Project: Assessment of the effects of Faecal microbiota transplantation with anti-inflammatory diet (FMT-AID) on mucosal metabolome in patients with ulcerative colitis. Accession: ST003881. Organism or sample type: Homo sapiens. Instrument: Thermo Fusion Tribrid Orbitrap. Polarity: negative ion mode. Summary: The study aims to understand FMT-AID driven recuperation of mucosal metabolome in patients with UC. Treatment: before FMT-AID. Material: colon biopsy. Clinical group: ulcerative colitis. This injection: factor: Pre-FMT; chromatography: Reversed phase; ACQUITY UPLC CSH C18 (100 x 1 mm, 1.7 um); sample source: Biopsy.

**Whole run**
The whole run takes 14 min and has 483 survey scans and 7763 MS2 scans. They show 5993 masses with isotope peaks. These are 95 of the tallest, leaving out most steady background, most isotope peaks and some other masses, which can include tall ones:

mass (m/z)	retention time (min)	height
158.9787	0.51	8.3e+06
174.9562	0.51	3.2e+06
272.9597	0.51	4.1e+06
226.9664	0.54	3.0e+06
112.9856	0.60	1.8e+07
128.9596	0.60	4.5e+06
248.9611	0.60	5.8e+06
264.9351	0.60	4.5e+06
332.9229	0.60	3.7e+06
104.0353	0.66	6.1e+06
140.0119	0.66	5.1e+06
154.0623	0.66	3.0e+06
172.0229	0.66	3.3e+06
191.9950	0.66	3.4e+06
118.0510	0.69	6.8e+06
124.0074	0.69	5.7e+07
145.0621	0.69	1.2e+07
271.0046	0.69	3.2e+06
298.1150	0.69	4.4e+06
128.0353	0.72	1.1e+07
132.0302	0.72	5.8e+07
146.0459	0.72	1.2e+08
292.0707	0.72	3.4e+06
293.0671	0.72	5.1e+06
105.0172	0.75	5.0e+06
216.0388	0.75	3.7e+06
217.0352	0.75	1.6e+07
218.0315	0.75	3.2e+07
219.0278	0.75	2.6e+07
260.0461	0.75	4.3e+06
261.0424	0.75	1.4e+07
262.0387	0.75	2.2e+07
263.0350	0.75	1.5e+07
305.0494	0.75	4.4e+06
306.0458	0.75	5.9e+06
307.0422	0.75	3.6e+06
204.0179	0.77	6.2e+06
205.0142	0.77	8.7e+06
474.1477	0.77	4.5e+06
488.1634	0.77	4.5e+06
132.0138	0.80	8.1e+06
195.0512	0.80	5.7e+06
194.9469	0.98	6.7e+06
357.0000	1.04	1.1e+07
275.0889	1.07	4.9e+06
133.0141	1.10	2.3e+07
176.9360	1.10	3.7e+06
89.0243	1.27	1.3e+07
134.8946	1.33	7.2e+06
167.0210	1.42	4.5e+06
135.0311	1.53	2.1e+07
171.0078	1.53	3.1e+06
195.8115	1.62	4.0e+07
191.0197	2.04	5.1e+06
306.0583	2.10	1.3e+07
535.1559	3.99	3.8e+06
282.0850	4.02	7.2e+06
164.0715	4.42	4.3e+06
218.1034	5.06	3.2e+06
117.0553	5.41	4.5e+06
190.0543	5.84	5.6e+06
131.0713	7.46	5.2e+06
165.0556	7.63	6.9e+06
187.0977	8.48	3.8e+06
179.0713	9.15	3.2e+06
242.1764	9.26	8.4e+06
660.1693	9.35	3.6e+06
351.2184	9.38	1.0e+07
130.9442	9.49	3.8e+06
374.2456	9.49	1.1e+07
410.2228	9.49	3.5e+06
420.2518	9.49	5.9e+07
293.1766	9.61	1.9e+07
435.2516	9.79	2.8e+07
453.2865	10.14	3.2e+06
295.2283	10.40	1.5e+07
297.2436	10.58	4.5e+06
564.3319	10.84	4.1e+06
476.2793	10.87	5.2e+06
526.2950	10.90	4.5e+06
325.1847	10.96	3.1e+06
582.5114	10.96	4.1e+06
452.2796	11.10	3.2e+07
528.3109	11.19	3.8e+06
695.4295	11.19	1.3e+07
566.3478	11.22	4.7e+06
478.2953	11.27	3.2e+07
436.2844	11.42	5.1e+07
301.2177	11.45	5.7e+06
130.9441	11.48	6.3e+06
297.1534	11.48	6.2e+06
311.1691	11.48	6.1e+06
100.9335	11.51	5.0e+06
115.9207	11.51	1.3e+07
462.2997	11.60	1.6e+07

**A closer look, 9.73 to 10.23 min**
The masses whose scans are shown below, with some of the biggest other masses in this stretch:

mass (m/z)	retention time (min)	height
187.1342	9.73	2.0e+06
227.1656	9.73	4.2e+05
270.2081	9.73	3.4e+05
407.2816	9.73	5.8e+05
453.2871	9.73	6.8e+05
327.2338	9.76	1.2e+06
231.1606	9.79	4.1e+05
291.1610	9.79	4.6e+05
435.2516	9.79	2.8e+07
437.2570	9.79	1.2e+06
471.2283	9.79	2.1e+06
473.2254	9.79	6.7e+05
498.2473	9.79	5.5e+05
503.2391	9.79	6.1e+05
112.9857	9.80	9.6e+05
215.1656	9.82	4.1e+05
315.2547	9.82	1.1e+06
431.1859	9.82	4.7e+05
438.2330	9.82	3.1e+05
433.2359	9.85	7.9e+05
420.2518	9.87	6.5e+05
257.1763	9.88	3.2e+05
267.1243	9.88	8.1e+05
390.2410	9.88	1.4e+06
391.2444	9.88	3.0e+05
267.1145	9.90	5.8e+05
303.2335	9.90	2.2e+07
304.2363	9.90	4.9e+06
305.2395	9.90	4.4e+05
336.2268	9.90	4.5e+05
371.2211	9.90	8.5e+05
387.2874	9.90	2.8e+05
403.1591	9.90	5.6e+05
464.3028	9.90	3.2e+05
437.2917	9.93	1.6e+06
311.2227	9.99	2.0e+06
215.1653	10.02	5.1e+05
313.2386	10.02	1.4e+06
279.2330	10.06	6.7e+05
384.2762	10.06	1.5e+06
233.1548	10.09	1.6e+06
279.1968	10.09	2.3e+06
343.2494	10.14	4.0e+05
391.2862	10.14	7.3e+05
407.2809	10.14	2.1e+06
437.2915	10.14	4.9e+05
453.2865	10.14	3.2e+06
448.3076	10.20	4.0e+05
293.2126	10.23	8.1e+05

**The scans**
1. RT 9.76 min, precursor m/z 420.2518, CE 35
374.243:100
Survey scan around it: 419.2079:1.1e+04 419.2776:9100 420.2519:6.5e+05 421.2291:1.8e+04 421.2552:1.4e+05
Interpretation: Composition C22H34N3O5-; not identified further. A better scan would help confirm this.
Annotated peaks:
374.243: C21H32N3O3- (CH2O2 lost)

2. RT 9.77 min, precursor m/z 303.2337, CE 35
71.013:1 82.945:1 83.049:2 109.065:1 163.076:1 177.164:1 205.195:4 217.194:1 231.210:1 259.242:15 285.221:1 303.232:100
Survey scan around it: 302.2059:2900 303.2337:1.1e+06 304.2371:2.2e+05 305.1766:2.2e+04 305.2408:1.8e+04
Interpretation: Tentative: FA 20:4 (C20H32O2, [M-H]-). The chain is known only by its carbons and double bonds.
Annotated peaks:
303.232: precursor
285.221: C20H29O- (H2O lost)
259.242: C19H31- (CO2 lost)
231.210: C17H27- (C3H4O2 lost)
217.194: C16H25- (C4H6O2 lost)
205.195: C15H25- (C5H6O2 lost)
177.164: C13H21-
163.076: C10H11O2-
83.049: C5H7O-
71.013: C3H3O2-

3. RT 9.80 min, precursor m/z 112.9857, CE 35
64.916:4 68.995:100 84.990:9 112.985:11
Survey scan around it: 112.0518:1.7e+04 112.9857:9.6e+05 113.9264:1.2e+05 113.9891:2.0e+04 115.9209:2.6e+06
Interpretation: [M-H]- of C2HF3O2; best candidate, uncertain: Trifluoroacetic acid, O=C(O)C(F)(F)F.
Annotated peaks:
112.985: precursor
84.990: CF3O- (CO lost)
68.995: CF3- (CO2 lost)
Structure candidates for C2HF3O2 [M-H]-, most likely first:
Trifluoroacetic acid, O=C(O)C(F)(F)F: 54%
2,2-difluoro-2-hydroxyacetyl fluoride, O=C(F)C(O)(F)F: 15%
fluoro 2,2-difluoroacetate, O=C(OF)C(F)F: 3%
none of these: 28%

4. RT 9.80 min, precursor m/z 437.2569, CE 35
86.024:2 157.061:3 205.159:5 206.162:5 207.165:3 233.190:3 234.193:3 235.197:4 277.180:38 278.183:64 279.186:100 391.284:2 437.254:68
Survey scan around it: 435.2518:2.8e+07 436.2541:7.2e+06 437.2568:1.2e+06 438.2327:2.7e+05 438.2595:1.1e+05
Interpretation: Tentative composition C23H35N2O6-. The selected precursor is its M+2 isotope peak.

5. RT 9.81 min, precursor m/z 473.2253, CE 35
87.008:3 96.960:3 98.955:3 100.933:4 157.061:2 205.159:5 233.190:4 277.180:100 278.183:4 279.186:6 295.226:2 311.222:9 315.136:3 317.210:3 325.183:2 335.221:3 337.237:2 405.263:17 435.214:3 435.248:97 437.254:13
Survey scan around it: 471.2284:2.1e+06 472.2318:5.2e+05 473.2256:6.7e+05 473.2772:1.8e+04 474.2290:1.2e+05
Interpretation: C23H36ClN2O6-; most likely C23H36N2O6 as [M+Cl]-. No structure assigned. The selected precursor is its M+2 isotope peak.

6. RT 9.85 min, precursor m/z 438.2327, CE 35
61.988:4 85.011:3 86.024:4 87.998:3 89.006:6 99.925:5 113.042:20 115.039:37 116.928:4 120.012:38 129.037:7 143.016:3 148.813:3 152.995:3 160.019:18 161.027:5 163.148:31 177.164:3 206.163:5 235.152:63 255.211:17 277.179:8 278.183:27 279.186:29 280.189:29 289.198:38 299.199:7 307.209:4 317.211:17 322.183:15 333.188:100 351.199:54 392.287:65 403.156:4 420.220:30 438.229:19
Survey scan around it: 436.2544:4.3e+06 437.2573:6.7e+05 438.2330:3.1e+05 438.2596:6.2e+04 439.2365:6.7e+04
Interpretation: [M-H]- of C23H37NO5S: LTE4, CCCCCC=CCC=CC=CC=CC(SCC(N)C(=O)O)C(O)CCCC(=O)O, or an isomer much like it.
Annotated peaks:
438.229: precursor
420.220: C23H34NO4S- (H2O lost)
351.199: C20H31O3S- (C3H5NO2 lost)
333.188: C20H29O2S-
322.183: C18H28NO2S-
317.211: C20H29O3-
307.209: C19H31OS-
299.199: C20H27O2-
289.198: C19H29S-
277.179: C17H25O3-
255.211: C19H27-
235.152: C15H23S-
163.148: C12H19-
161.027: C6H9O3S-
129.037: C6H9OS-
120.012: C3H6NO2S-
115.039: C5H7O3-
113.042: C6H9S-
89.006: C3H5OS-
86.024: C3H4NO2-

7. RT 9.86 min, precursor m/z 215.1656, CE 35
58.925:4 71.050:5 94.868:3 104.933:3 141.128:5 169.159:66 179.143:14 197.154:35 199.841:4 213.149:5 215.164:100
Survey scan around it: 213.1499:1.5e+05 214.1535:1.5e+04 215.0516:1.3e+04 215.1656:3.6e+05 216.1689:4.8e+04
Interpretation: Composition C12H23O3-; not identified further.
Annotated peaks:
215.164: precursor
197.154: C12H21O2- (H2O lost)
179.143: C12H19O- (2 H2O lost)
169.159: C11H21O- (CH2O2 lost)
141.128: C9H17O- (C3H6O2 lost)
71.050: C4H7O-

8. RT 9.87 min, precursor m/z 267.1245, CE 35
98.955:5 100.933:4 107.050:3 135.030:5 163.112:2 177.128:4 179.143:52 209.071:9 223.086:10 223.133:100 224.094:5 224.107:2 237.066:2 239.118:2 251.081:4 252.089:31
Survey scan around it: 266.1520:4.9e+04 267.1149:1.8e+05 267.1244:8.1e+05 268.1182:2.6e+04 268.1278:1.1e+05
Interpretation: C14H19O5-; most likely C14H20O5 as [M-H]-. No structure assigned.
Annotated peaks:
223.133: C13H19O3- (CO2 lost)
179.143: C12H19O- (C2O4 lost)
Structure candidates for C14H20O5 [M-H]-, most likely first:
CCCCCc1oc(CCC(=O)O)c(C(=O)O)c1C: 24%
2-(2-carboxyethyl)-4,5-dipropylfuran-3-carboxylic acid, CCCc1oc(CCC(=O)O)c(C(=O)O)c1CCC: 6%
none of these: 70%

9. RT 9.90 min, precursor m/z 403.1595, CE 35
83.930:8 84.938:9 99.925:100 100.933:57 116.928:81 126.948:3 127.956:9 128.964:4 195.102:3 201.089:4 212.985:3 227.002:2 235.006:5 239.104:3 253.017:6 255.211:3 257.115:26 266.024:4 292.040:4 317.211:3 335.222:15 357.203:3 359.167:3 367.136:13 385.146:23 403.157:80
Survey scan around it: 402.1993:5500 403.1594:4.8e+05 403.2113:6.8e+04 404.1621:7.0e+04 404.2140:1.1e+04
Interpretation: Likely iron adduct ion: FeC18H34NO3Cl-.

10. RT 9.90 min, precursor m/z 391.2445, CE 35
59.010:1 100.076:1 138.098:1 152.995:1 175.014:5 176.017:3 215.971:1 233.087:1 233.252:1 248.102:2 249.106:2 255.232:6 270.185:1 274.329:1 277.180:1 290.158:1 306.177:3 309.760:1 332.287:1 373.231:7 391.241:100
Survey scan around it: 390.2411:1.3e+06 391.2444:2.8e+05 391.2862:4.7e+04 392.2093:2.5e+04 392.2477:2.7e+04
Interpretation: Tentative composition C21H32N3O4-. The selected precursor is its M+1 isotope peak.

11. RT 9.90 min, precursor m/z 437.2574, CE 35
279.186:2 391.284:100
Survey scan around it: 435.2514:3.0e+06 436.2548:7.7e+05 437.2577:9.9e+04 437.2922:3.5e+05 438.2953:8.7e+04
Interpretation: Tentative composition C23H35N2O6-. The selected precursor is its M+2 isotope peak. The spectrum may be mixed.

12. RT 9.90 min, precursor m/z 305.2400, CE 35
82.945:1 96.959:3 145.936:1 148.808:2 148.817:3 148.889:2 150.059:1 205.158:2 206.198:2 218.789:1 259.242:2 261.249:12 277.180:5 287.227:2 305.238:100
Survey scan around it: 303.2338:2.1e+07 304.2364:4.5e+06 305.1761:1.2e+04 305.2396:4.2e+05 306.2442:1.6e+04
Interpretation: Tentative composition C20H31O2-. The selected precursor is its M+2 isotope peak.

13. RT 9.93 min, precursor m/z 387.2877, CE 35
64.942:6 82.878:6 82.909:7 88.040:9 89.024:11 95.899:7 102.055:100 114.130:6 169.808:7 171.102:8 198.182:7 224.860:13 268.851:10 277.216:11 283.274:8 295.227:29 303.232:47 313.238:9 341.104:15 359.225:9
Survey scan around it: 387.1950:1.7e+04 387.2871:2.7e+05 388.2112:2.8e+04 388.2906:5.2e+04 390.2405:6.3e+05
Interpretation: Tentative composition C20H39N2O5-. A better scan would help confirm this.
Annotated peaks:
295.227: C18H31O3- (C2H8N2O2 lost)
283.274: C17H35N2O-
277.216: C18H29O2-
171.102: C9H15O3-
102.055: C4H8NO2-
89.024: C3H5O3-
88.040: C3H6NO2-
Structure candidates for C19H38N2O3 [M+HCOO]-, most likely first:
Lauramidopropyl betaine, CCCCCCCCCCCC(=O)NCCC[N+](C)(C)CC(=O)[O-]: 22%
none of these: 78%

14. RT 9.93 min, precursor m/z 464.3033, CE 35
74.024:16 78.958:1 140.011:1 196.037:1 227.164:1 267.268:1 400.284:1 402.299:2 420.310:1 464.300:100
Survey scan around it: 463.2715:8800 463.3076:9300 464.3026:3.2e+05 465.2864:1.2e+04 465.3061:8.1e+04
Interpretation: [M-H]- of C26H43NO6: glycocholic acid, CC(CCC(=O)NCC(=O)O)C1CCC2C3C(O)CC4CC(O)CCC4(C)C3CC(O)C12C, or an isomer much like it. Likely class: Steroids and steroid derivatives.
Annotated peaks:
464.300: precursor
402.299: C25H40NO3- (CH2O3 lost)
400.284: C25H38NO3- (CH2O2 + H2O lost)
267.268: C18H35O-
227.164: C13H23O3-
74.024: C2H4NO2-
Structure candidates for C26H43NO6 [M-H]-, most likely first:
glycocholic acid, CC(CCC(=O)NCC(=O)O)C1CCC2C3C(O)CC4CC(O)CCC4(C)C3CC(O)C12C: 28%
glycohyocholic acid, CC(CCC(=O)NCC(=O)O)C1CCC2C3C(O)C(O)C4CC(O)CCC4(C)C3CCC12C: 9%
CC(CCC(=O)NCC(=O)O)C1CCC2C3CC(O)C4CC(O)CCC4(C)C3CC(O)C12C: 7%
CC(CCC(=O)NCC(=O)O)C1CCC2C3(O)CCC4CC(O)CCC4(C)C3CC(O)C12C: 6%
CC(CCC(=O)NCC(=O)O)C1CCC2C3CC(O)C4(O)CC(O)CCC4(C)C3CCC12C: 5%
none of these: 45%

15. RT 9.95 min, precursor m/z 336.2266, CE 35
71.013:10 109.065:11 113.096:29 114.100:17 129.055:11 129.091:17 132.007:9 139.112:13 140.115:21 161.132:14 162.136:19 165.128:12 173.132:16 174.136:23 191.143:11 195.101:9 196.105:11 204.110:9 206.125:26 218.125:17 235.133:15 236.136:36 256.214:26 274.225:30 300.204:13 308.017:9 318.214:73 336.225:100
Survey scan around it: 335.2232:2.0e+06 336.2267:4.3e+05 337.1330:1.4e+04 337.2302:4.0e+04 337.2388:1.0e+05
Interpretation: Composition C20H31O4-; not identified further. The selected precursor is its M+1 isotope peak.

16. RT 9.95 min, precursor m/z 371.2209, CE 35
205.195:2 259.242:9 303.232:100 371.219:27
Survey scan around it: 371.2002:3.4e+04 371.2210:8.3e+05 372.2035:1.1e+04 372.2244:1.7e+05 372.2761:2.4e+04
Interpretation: Appears at about the same time as scan 2, and the two masses fit one molecule, C20H32O2, as [M-H]- there and [M-H+HCOONa]- here. Likely the lipid FA 20:4 (C20H32O2, [M-H+HCOONa]-). This ion alone may not settle the call.
Annotated peaks:
371.219: precursor
303.232: C20H31O2- (CHNaO2 lost)
259.242: C19H31-

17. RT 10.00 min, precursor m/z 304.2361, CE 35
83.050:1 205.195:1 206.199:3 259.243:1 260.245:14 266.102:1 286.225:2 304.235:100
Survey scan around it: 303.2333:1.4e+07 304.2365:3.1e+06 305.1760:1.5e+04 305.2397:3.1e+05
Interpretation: Composition C20H31O2-; not identified further. The selected precursor is its M+1 isotope peak.

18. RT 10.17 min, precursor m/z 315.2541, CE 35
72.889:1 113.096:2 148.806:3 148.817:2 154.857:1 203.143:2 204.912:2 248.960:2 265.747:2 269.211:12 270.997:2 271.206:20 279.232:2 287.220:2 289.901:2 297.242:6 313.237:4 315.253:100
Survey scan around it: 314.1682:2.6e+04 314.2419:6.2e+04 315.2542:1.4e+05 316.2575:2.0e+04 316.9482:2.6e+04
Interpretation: Composition C18H35O4-; not identified further. Possibly formed in the source.

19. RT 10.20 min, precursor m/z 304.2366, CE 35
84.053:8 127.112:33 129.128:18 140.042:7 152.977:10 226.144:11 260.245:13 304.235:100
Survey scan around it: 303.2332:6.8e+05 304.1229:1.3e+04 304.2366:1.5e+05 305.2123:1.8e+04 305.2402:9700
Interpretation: A weak lead: FA 20:4, C20H32O2, [M-H]-. The selected precursor is its M+1 isotope peak.

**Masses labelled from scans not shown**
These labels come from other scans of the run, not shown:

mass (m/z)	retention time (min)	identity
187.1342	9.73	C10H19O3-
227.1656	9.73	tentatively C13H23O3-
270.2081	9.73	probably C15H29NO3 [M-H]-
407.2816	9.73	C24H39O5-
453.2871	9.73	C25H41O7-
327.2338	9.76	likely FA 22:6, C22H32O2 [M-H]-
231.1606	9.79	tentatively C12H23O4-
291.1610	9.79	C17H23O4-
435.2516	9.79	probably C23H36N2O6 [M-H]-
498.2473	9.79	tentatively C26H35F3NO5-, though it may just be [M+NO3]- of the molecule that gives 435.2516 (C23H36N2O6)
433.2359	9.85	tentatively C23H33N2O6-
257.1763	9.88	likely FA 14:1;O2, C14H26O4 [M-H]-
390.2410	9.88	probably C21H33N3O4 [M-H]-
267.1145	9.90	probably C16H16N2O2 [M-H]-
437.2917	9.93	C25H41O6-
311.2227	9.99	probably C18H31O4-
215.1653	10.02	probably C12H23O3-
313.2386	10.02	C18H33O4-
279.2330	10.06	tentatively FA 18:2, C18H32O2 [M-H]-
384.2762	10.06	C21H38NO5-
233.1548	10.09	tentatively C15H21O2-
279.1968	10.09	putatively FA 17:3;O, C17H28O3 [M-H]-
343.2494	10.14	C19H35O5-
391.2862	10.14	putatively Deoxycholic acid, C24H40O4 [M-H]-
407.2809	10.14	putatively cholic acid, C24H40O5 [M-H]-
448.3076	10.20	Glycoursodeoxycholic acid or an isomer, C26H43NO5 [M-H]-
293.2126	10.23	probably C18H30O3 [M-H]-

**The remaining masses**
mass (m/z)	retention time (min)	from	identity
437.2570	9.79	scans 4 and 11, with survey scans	probably an isotope peak of 435.2516
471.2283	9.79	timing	probably [M+Cl]- of the molecule that gives 435.2516 (C23H36N2O6)
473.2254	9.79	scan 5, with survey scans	probably an isotope peak of 471.2283
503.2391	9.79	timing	probably [M-H+HCOONa]- of the molecule that gives 435.2516 (C23H36N2O6)
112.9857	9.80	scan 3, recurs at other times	tentatively Trifluoroacetic acid, C2HF3O2 [M-H]-, usually a lab contaminant (perhaps background, or a peak's tail)
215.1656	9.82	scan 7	C12H23O3-
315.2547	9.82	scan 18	probably C18H35O4-
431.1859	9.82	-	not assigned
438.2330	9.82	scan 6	LTE4 or an isomer, C23H37NO5S [M-H]-
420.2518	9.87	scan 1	probably C22H34N3O5-
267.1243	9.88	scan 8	probably C14H20O5 [M-H]-
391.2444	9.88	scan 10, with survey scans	probably an isotope peak of 390.2410
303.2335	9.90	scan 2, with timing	probably [M-H]- of the molecule that gives 371.2211 (likely FA 20:4)
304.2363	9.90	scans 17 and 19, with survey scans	probably an isotope peak of 303.2335
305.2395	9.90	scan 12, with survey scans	probably an isotope peak of 303.2335
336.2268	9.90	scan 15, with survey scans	probably an isotope peak of 335.2234
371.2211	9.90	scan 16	likely FA 20:4, C20H32O2 [M-H+HCOONa]-
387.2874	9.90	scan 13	tentatively C20H39N2O5-
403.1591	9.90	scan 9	probably an iron adduct ion
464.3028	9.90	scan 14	glycocholic acid or an isomer, C26H43NO6 [M-H]-
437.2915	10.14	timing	probably [M+HCOO]- of the molecule that gives 391.2862 (putatively Deoxycholic acid)
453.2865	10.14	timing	probably [M+HCOO]- of the molecule that gives 407.2809 (putatively cholic acid)

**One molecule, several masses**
- At 9.79 min, 3 masses probably come from one molecule, C23H36N2O6: 435.2516 [M-H]-, 471.2283 [M+Cl]- and 503.2391 [M-H+HCOONa]-.
- At 9.90 min, 2 masses probably come from one molecule, likely FA 20:4 (C20H32O2): 371.2211 [M-H+HCOONa]- and 303.2335 [M-H]-.
- At 10.14 min, 2 masses probably come from one molecule, putatively cholic acid (C24H40O5): 407.2809 [M-H]- and 453.2865 [M+HCOO]-.
- At 10.14 min, 2 masses probably come from one molecule, putatively Deoxycholic acid (C24H40O4): 391.2862 [M-H]- and 437.2915 [M+HCOO]-.